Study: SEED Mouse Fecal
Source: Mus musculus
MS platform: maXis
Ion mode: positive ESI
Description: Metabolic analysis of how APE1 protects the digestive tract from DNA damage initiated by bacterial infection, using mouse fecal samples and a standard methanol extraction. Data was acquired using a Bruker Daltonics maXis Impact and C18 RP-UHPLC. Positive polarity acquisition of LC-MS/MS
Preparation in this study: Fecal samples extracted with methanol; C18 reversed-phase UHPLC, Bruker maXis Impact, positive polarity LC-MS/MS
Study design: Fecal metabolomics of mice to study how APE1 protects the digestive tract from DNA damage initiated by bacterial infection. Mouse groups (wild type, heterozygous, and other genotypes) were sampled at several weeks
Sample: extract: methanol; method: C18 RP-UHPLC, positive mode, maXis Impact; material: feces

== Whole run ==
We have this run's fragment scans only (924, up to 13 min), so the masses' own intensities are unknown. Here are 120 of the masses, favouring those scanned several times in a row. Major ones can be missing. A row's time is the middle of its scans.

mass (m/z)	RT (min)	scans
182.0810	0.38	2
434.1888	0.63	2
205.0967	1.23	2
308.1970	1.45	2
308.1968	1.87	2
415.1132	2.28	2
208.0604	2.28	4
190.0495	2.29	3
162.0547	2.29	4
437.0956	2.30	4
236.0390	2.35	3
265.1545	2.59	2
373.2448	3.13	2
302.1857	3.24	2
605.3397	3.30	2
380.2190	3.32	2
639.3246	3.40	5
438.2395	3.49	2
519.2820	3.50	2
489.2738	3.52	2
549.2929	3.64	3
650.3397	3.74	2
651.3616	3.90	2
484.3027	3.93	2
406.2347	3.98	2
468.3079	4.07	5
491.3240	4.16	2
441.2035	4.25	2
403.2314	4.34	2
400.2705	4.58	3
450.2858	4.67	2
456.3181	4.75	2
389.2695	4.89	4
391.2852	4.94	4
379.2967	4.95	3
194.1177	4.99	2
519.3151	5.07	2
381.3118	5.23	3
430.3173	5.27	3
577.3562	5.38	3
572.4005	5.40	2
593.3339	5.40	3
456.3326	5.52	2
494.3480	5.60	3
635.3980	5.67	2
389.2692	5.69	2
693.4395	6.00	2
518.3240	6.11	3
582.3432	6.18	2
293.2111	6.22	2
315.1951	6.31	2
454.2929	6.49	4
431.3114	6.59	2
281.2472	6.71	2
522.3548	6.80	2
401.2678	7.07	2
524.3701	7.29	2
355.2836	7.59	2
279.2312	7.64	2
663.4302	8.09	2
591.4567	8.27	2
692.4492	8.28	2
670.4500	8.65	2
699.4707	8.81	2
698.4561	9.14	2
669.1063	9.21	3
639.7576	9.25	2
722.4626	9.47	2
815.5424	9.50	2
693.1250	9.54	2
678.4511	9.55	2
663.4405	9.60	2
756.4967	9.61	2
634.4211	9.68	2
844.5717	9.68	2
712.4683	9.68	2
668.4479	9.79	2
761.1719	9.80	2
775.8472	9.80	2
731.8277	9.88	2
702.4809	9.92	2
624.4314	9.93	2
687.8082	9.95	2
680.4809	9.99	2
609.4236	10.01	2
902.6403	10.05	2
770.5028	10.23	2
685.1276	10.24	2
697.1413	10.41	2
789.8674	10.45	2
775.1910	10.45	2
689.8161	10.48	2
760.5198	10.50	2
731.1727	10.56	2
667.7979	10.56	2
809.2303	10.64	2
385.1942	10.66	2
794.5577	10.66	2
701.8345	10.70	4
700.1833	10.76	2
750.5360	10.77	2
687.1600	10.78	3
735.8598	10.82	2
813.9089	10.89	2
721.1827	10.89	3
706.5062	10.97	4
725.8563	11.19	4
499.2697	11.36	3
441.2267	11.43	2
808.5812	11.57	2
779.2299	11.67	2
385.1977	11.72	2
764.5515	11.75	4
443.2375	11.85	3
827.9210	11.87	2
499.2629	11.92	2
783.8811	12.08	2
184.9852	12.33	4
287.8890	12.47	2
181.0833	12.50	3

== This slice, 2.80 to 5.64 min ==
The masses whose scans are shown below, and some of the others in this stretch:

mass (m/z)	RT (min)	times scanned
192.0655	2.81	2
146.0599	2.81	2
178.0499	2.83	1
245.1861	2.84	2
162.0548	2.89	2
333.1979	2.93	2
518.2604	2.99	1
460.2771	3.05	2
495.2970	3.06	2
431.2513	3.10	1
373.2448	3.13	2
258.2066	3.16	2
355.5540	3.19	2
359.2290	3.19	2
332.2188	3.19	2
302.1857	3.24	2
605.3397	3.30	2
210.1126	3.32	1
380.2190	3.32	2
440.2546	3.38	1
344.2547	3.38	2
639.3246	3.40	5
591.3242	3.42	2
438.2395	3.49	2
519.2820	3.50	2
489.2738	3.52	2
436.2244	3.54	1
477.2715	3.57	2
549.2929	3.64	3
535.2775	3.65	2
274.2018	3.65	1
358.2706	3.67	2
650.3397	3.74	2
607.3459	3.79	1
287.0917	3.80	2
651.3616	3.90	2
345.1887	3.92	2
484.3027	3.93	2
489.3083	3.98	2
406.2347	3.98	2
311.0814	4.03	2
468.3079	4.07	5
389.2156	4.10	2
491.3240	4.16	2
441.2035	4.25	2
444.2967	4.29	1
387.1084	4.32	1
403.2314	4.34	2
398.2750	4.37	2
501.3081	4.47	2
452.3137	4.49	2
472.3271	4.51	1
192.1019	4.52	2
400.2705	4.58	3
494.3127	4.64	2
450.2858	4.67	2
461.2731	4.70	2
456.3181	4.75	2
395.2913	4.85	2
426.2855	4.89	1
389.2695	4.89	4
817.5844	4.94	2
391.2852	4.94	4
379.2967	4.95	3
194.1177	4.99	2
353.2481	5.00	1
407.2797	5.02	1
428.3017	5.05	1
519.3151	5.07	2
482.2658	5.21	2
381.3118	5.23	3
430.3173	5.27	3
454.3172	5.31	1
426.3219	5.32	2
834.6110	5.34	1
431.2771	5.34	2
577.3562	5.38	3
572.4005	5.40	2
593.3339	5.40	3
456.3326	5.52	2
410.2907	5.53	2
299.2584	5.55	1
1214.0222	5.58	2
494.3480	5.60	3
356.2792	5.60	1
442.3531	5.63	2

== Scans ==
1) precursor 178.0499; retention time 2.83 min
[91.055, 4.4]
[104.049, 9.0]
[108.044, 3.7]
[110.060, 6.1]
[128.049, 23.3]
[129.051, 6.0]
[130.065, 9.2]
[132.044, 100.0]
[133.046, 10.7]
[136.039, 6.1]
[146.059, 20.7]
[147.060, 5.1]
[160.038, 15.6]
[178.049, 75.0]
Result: Likely formula C9H7NO3 ([M+H]+, ion C9H8NO3+).
Ranked candidates for C9H7NO3 [M+H]+:
- 4,8-dihydroxy-1H-quinolin-2-one, O=c1cc(O)c2cccc(O)c2[nH]1: 0.12
- 4,6-dihydroxy-1H-quinolin-2-one, O=c1cc(O)c2cc(O)ccc2[nH]1: 0.05
- none of these: 0.83

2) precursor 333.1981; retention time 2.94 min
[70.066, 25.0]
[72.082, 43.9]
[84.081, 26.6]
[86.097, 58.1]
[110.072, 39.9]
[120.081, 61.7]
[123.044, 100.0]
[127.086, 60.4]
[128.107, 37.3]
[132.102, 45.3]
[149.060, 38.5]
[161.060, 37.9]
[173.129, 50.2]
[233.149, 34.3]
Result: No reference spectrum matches. No confident formula. By mass alone: 120.081 C8H10N+, 86.097 C5H12N+, 84.081 C5H10N+, 72.082 C4H10N+, 70.066 C4H8N+.

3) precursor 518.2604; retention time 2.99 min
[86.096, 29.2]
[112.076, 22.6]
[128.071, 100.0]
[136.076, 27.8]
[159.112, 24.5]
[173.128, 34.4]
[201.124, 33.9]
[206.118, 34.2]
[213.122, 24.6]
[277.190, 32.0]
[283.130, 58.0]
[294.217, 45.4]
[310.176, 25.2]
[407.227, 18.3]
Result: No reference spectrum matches. No confident formula. By mass alone: 86.096 C5H12N+.

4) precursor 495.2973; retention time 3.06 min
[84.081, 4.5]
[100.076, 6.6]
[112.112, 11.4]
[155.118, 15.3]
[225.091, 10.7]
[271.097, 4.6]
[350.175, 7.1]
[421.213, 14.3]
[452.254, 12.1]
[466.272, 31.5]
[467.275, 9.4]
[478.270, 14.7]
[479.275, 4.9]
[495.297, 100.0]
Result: Assigned product ions: 478.270 C28H36N3O4+, 466.272 C27H36N3O4+, 155.118 C8H15N2O+. Likely formula C28H38N4O4 ([M+H]+, ion C28H39N4O4+). Class: Macrolactams.
Ranked candidates for C28H38N4O4 [M+H]+:
- O=C1CC2NCCCNCCCCN(CCCN1)C(=O)CCc1ccc(O)c(c1)Oc1ccc2cc1 (in silico): 0.17
- none of these: 0.83

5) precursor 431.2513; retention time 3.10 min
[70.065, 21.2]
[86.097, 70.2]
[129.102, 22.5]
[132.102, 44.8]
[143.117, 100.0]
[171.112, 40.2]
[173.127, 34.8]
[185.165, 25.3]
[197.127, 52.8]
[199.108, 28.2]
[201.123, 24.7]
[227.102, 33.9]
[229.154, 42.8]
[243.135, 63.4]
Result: Fragment formulas: 243.135 C11H19N2O4+, 143.117 C7H15N2O+, 86.097 C5H12N+. Likely formula C19H34N4O7 ([M+H]+, ion C19H35N4O7+).

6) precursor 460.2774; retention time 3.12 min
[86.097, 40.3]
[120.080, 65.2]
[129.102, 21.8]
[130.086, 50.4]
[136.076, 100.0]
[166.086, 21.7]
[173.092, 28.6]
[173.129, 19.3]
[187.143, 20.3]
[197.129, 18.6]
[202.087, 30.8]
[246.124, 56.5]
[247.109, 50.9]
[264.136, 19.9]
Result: Likely formula C20H37N5O7 ([M+H]+, ion C20H38N5O7+). This scan alone may not settle the call.

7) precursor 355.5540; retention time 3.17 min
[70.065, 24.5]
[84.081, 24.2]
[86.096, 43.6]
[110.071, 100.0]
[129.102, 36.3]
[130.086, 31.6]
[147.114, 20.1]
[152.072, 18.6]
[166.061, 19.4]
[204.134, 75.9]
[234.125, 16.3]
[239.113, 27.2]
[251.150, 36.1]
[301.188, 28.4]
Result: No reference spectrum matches. No confident formula. By mass alone: 152.072 C8H10NO2+, 86.096 C5H12N+, 84.081 C5H10N+, 70.065 C4H8N+.

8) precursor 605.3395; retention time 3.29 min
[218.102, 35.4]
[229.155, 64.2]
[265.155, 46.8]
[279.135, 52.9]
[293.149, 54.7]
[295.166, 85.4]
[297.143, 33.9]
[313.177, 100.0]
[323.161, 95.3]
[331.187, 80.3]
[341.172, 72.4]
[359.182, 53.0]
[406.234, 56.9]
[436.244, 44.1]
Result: Likely formula C27H48N4O11 ([M+H]+, ion C27H49N4O11+). Class: Carboxylic acids and derivatives.

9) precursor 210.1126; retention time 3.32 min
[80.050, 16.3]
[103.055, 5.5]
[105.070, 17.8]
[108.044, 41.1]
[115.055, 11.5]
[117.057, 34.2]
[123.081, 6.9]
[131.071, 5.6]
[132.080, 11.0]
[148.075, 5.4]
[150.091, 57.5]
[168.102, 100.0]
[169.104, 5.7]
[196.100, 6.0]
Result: Likely formula C11H15NO3 ([M+H]+, ion C11H16NO3+). Class: Pyridines and derivatives.
Ranked candidates for C11H15NO3 [M+H]+:
- methyl 5-[(3S)-3-hydroxybutyl]pyridine-2-carboxylate, COC(=O)c1ccc(CCC(C)O)cn1: 0.50
- none of these: 0.50

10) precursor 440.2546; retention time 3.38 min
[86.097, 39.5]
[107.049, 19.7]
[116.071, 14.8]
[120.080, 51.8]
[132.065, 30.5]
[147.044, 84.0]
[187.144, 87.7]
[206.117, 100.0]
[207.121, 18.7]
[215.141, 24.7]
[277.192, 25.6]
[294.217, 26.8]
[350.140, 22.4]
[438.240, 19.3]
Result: Likely formula C25H33N3O4 ([M+H]+, ion C25H34N3O4+).
Ranked candidates for C25H33N3O4 [M+H]+:
- O=C(C=Cc1ccc(O)cc1)NCCCCNCCCNC(=O)CCc1ccc(O)cc1 (in silico): 0.13
- O=C1CC(c2ccc(O)cc2)NCCCN(C(=O)CCc2ccc(O)cc2)CCCCN1 (in silico): 0.04
- none of these: 0.83

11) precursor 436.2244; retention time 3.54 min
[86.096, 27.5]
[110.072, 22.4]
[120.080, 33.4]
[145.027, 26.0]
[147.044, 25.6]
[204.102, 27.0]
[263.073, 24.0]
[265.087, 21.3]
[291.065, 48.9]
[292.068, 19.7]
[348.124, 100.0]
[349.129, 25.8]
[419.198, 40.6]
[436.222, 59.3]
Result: Fragments: 419.198 C25H27N2O4+, 348.124 C21H18NO4+, 291.065 C18H11O4+, 120.080 C8H10N+. Likely formula C25H29N3O4 ([M+H]+, ion C25H30N3O4+).
Ranked candidates for C25H29N3O4 [M+H]+:
- Cadabicine, O=C1C=Cc2ccc(O)c(c2)Oc2ccc(cc2)C=CC(=O)NCCCNCCCCN1: 0.28
- O=C1C=Cc2ccc(cc2)Oc2cc(ccc2O)C=CC(=O)NCCCNCCCCN1 (in silico): 0.08
- none of these: 0.64

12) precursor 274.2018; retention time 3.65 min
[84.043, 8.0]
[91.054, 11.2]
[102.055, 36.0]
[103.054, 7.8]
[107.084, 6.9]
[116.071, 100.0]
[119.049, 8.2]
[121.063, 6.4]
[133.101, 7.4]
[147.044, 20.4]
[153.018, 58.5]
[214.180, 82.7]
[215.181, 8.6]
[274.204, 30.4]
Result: Assigned ions: 214.180 C12H24NO2+, 116.071 C5H10NO2+, 102.055 C4H8NO2+. Likely formula C14H27NO4 ([M+H]+, ion C14H28NO4+). Class: Carboxylic acids and derivatives.
Ranked candidates for C14H27NO4 [M+H]+:
- 3-[2-carboxyethyl(octyl)amino]propanoic acid, CCCCCCCCN(CCC(=O)O)CCC(=O)O: 0.36
- 3-[2-carboxyethyl(2-ethylhexyl)amino]propanoic acid, CCCCC(CC)CN(CCC(=O)O)CCC(=O)O: 0.18
- none of these: 0.46

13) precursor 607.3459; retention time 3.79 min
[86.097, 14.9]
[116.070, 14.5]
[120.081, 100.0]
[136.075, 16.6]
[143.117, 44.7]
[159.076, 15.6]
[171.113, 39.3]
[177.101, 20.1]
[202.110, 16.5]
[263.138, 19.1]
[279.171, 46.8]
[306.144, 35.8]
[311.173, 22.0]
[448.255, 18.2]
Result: Likely formula C29H46N6O8 ([M+H]+, ion C29H47N6O8+).

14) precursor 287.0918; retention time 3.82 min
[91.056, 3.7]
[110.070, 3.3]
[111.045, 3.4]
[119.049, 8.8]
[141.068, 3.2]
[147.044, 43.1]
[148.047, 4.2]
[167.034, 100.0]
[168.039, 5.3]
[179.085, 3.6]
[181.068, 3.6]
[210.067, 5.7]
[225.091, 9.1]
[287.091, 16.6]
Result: Likely formula C16H14O5 ([M+H]+, ion C16H15O5+). This scan alone may not settle the call.
Ranked candidates for C16H14O5 [M+H]+:
- Sakuranetin, COc1cc(O)c2c(c1)OC(c1ccc(O)cc1)CC2=O: 0.16
- Poriol, Cc1c(O)cc2c(c1O)C(=O)CC(c1ccc(O)cc1)O2: 0.04
- Helichrysetin, COc1cc(O)cc(O)c1C(=O)C=Cc1ccc(O)cc1: 0.03
- none of these: 0.77

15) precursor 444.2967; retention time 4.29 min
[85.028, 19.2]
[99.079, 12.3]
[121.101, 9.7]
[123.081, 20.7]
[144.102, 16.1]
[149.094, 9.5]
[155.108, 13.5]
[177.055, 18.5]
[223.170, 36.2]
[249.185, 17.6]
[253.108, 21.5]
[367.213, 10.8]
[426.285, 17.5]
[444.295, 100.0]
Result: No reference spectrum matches. No confident formula. Precursor loses H2O to 426.285. By mass alone: 123.081 C8H11O+, 121.101 C9H13+, 85.028 C4H5O2+.

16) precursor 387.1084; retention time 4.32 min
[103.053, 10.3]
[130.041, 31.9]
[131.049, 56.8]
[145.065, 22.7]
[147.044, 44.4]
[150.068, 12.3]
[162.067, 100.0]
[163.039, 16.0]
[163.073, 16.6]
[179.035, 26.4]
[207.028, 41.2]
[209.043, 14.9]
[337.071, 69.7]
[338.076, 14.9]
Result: C20H18O8, [M+H]+: Cleomiscosin A or an isomer (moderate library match). COc1cc(C2Oc3c(OC)cc4ccc(=O)oc4c3OC2CO)ccc1O. Belongs to Coumarinolignans.

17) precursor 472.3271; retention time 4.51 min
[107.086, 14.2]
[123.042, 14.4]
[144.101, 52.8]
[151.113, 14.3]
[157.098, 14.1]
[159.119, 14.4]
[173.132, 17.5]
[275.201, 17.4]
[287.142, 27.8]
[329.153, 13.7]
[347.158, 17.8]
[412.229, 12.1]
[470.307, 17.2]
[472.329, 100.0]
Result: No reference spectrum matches. No confident formula. By mass alone: 107.086 C8H11+.

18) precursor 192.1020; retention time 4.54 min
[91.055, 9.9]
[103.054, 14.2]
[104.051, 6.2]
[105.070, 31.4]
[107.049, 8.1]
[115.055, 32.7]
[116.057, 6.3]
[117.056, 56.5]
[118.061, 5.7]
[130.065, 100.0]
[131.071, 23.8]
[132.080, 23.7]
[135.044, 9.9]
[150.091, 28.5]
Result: Composition C11H14NO2+; not identified further.

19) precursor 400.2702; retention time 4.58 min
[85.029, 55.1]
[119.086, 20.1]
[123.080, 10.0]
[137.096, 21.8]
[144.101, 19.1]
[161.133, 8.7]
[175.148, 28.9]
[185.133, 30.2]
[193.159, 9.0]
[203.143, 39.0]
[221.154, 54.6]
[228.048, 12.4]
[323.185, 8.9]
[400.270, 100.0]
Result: Fragments: 221.154 C14H21O2+, 203.143 C14H19O+, 185.133 C14H17+, 175.148 C13H19+, 137.096 C9H13O+, 85.029 C4H5O2+. Lipid: CAR 14:2;O2 (C21H37NO6, [M+H]+). Only the carbons, unsaturation and extra oxygens of the chain are known.

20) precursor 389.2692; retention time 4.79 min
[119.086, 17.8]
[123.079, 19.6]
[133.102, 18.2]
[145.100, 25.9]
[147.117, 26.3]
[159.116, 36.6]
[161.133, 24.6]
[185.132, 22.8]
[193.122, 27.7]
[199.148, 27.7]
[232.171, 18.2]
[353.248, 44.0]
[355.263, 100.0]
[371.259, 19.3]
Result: Level 3: related to the [M+H-H2O]+ ion of 3a,4b,7a-trihydroxy-5b-cholanoic acid, CC(CCC(=O)O)C1CCC2C3C(O)CC4C(O)C(O)CCC4(C)C3CCC12C, with -H2 (-2.0157 Da). That gives C24H37O4+. The formula is firmer than the structure.

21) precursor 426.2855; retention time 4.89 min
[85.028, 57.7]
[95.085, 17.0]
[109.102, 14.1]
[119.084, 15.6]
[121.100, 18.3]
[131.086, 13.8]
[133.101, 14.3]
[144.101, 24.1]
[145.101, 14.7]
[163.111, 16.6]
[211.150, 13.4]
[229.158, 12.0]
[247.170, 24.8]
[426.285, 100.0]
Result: Assigned ions: 247.170 C16H23O2+, 144.101 C7H14NO2+, 85.028 C4H5O2+. Fragments are those of a acylcarnitine. Mass fits CAR 16:3;O2, C23H39NO6, as [M+H]+.

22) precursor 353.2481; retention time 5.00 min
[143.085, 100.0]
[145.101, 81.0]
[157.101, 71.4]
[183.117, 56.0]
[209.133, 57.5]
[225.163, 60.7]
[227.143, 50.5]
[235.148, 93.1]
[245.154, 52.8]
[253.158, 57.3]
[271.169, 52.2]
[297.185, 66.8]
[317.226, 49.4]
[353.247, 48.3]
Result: Fragment formulas: 297.185 C20H25O2+, 235.148 C18H19+, 225.163 C17H21+, 157.101 C12H13+, 145.101 C11H13+, 143.085 C11H11+. Composition C24H33O2+; not identified further. Class: Steroids and steroid derivatives. May be an in-source fragment.

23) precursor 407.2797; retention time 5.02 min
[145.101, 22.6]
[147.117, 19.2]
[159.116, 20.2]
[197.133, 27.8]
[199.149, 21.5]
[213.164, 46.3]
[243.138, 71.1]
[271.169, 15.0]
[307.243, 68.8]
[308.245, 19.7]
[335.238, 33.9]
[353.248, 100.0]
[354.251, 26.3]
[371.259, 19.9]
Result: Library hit: 3-alpha-7-beta-12-keto; C24H38O5; [M+H]+; CC(CCC(=O)O)C1CCC2C3C(O)CC4CC(O)CCC4(C)C3CC(=O)C12C. Class: Steroids and steroid derivatives.

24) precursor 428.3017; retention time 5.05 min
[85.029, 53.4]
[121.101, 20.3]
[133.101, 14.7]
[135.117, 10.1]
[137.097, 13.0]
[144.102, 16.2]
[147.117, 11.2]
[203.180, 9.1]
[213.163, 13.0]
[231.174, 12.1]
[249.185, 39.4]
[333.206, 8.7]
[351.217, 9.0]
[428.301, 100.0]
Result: Fragments: 249.185 C16H25O2+, 85.029 C4H5O2+. Lipid: CAR 16:2;O2 (C23H41NO6, [M+H]+).

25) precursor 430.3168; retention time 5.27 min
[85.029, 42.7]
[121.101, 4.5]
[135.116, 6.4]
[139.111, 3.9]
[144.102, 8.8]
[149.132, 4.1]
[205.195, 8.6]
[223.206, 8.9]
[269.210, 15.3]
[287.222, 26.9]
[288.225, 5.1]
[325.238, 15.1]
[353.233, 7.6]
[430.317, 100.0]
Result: Level 3: CAR 16:1;O2 | C23H43NO6 | [M+H]+. The places of the oxygens and of any double bond are not determined.

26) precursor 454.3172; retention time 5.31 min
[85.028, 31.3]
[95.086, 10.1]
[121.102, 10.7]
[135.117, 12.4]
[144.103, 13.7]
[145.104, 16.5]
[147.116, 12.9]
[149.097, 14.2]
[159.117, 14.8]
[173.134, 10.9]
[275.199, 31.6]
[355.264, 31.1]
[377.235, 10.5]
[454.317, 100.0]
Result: Assigned ions: 355.264 C24H35O2+, 275.199 C18H27O2+, 85.028 C4H5O2+. Level 3: CAR 18:3;O2 | C25H43NO6 | [M+H]+. The places of the oxygens and of any double bond are not determined.

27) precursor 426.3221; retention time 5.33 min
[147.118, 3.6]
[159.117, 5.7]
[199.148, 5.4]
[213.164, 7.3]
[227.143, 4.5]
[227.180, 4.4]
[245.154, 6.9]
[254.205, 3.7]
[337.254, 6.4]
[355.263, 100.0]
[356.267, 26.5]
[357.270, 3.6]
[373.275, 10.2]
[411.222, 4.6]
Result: [M+NH4]+ of C24H40O5. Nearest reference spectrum cholic acid, CC(CCC(=O)O)C1CCC2C3C(O)CC4CC(O)CCC4(C)C3CC(O)C12C; the fit is partial, so an isomer is as likely. (Steroids and steroid derivatives)

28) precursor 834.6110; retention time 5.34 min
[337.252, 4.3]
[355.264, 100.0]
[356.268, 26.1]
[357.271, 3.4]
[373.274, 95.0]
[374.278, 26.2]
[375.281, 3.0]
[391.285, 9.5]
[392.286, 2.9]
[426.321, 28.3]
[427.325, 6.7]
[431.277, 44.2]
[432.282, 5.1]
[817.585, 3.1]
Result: Appears at about the same time as scan 27, and together they fit one molecule, C24H40O5, as [M+NH4]+ there and [2M+NH4]+ here. So this ion is probably C48H84NO10+.

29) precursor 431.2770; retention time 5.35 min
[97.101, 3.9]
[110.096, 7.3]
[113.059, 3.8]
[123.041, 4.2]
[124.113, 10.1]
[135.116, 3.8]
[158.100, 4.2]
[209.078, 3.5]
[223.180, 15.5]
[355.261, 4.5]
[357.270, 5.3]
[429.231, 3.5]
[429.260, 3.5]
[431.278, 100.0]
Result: Elutes with scan 27, and the two masses fit one molecule, C24H40O5, as [M+NH4]+ there and [M+Na]+ here. The ion is then C24H40NaO5+.

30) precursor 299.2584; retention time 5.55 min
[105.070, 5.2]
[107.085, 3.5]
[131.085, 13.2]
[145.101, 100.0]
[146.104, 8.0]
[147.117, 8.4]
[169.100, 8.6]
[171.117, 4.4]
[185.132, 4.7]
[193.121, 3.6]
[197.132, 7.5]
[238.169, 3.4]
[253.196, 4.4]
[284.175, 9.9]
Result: Likely formula C18H34O3 ([M+H]+, ion C18H35O3+). This scan alone may not settle the call.
Ranked candidates for C18H34O3 [M+H]+:
- FA 18:1+1O, CCCCCCCCC1OC1CCCCCCCC(=O)O: 0.25
- 10-Oxooctadecanoic acid, CCCCCCCCC(=O)CCCCCCCCC(=O)O: 0.04
- 12-Oxooctadecanoic acid, CCCCCCC(=O)CCCCCCCCCCC(=O)O: 0.03
- none of these: 0.68

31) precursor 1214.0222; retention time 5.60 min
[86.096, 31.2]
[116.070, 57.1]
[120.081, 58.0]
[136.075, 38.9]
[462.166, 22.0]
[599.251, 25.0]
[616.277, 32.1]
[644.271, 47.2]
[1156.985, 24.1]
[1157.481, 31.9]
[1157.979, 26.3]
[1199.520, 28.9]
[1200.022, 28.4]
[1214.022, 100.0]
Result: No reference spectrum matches. No confident formula. By mass alone: 120.081 C8H10N+, 116.070 C5H10NO2+, 86.096 C5H12N+.

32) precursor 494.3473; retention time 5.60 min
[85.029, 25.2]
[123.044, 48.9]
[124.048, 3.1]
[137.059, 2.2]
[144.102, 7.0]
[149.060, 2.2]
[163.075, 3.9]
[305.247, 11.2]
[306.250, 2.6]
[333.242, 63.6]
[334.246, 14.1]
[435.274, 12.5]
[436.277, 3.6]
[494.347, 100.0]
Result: Best ion formula, uncertain: C28H48NO6+. This scan alone may not settle the call.

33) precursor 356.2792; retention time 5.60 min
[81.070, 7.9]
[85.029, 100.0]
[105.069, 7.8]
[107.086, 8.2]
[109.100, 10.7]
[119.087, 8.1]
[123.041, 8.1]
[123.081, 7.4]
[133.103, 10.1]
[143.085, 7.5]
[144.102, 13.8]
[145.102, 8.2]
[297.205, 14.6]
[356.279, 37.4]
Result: Assigned ions: 297.205 C17H29O4+, 144.102 C7H14NO2+, 109.100 C8H13+, 107.086 C8H11+, 85.029 C4H5O2+, 81.070 C6H9+. [M+H]+ of CAR 13:1, C20H37NO4 (rule-based lipid annotation).

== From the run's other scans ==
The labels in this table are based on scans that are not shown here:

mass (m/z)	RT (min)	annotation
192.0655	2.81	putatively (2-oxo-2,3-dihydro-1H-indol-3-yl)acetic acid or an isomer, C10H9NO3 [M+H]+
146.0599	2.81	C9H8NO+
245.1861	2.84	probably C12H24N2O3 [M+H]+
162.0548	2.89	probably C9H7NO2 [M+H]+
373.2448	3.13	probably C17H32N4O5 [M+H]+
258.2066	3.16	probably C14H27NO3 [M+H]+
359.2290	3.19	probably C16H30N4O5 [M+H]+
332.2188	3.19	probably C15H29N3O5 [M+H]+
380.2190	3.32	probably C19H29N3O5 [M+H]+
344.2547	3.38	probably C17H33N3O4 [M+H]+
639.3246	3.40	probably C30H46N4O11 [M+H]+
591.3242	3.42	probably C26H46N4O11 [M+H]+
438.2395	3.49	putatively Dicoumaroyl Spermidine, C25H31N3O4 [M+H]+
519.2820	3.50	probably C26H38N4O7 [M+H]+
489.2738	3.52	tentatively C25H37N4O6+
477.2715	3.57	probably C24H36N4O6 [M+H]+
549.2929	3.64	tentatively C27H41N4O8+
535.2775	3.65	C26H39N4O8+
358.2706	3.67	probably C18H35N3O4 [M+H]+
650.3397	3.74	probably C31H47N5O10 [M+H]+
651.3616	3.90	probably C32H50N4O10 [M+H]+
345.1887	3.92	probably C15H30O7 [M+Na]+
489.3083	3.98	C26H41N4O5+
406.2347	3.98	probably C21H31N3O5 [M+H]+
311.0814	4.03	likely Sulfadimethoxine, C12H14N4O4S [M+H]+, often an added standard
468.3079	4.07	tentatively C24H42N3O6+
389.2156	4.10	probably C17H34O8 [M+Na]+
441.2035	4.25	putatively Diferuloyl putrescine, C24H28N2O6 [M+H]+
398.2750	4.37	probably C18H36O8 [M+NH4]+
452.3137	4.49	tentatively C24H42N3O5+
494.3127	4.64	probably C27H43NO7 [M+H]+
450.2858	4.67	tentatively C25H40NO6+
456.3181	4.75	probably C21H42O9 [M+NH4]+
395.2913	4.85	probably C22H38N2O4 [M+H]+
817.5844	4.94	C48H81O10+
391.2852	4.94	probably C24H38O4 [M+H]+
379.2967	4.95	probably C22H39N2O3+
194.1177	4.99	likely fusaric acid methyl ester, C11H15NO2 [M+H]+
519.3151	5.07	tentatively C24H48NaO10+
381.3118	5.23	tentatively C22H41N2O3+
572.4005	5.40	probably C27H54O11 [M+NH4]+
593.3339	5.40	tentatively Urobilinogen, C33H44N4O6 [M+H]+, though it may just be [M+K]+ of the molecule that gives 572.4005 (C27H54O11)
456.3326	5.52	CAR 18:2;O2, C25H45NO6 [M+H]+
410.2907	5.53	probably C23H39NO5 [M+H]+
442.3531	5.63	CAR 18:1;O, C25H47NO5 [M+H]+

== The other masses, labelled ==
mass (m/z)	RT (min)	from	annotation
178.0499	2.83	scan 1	probably C9H7NO3 [M+H]+
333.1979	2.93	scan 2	not assigned
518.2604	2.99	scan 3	not assigned
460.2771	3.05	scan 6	probably C20H37N5O7 [M+H]+
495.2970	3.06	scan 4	probably C28H38N4O4 [M+H]+
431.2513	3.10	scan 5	probably C19H34N4O7 [M+H]+
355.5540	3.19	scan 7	not assigned
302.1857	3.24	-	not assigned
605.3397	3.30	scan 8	probably C27H48N4O11 [M+H]+
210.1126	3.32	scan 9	probably C11H15NO3 [M+H]+
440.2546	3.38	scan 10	probably C25H33N3O4 [M+H]+
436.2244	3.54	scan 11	probably C25H29N3O4 [M+H]+
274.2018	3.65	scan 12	probably C14H27NO4 [M+H]+
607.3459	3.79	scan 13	probably C29H46N6O8 [M+H]+
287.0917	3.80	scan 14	probably C16H14O5 [M+H]+
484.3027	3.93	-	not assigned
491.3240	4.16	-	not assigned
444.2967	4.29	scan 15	not assigned
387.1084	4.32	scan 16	tentatively Cleomiscosin A or an isomer, C20H18O8 [M+H]+
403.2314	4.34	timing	probably [M+Na]+ of the molecule that gives 398.2750 (C18H36O8)
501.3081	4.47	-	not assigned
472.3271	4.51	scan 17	not assigned
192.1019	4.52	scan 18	C11H14NO2+
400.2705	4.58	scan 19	CAR 14:2;O2, C21H37NO6 [M+H]+
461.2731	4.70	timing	probably [M+Na]+ of the molecule that gives 456.3181 (C21H42O9)
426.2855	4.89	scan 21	CAR 16:3;O2, C23H39NO6 [M+H]+
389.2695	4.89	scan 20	C24H37O4+
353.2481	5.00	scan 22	C24H33O2+
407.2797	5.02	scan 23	putatively 3-alpha-7-beta-12-keto, C24H38O5 [M+H]+
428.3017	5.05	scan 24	CAR 16:2;O2, C23H41NO6 [M+H]+
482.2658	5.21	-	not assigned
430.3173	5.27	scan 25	CAR 16:1;O2, C23H43NO6 [M+H]+
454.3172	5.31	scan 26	CAR 18:3;O2, C25H43NO6 [M+H]+
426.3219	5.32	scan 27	tentatively cholic acid or an isomer, C24H40O5 [M+NH4]+
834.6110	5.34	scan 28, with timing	probably [2M+NH4]+ of the molecule that gives 426.3219 (tentatively cholic acid or an isomer)
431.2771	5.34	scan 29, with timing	probably [M+Na]+ of the molecule that gives 426.3219 (tentatively cholic acid or an isomer)
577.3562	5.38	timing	probably [M+Na]+ of the molecule that gives 572.4005 (C27H54O11)
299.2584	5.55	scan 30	probably C18H34O3 [M+H]+
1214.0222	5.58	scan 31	not assigned
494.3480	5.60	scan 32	tentatively C28H48NO6+
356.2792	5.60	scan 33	CAR 13:1, C20H37NO4 [M+H]+

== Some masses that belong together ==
- At 4.37 min, 2 masses probably come from one molecule, C18H36O8: 398.2750 [M+NH4]+ and 403.2314 [M+Na]+.
- At 4.75 min, 2 masses probably come from one molecule, C21H42O9: 456.3181 [M+NH4]+ and 461.2731 [M+Na]+.
- At 5.32 min, 3 masses probably come from one molecule, tentatively cholic acid or an isomer (C24H40O5): 426.3219 [M+NH4]+, 431.2771 [M+Na]+ and 834.6110 [2M+NH4]+.
- At 5.40 min, 2 masses probably come from one molecule, C27H54O11: 572.4005 [M+NH4]+ and 577.3562 [M+Na]+.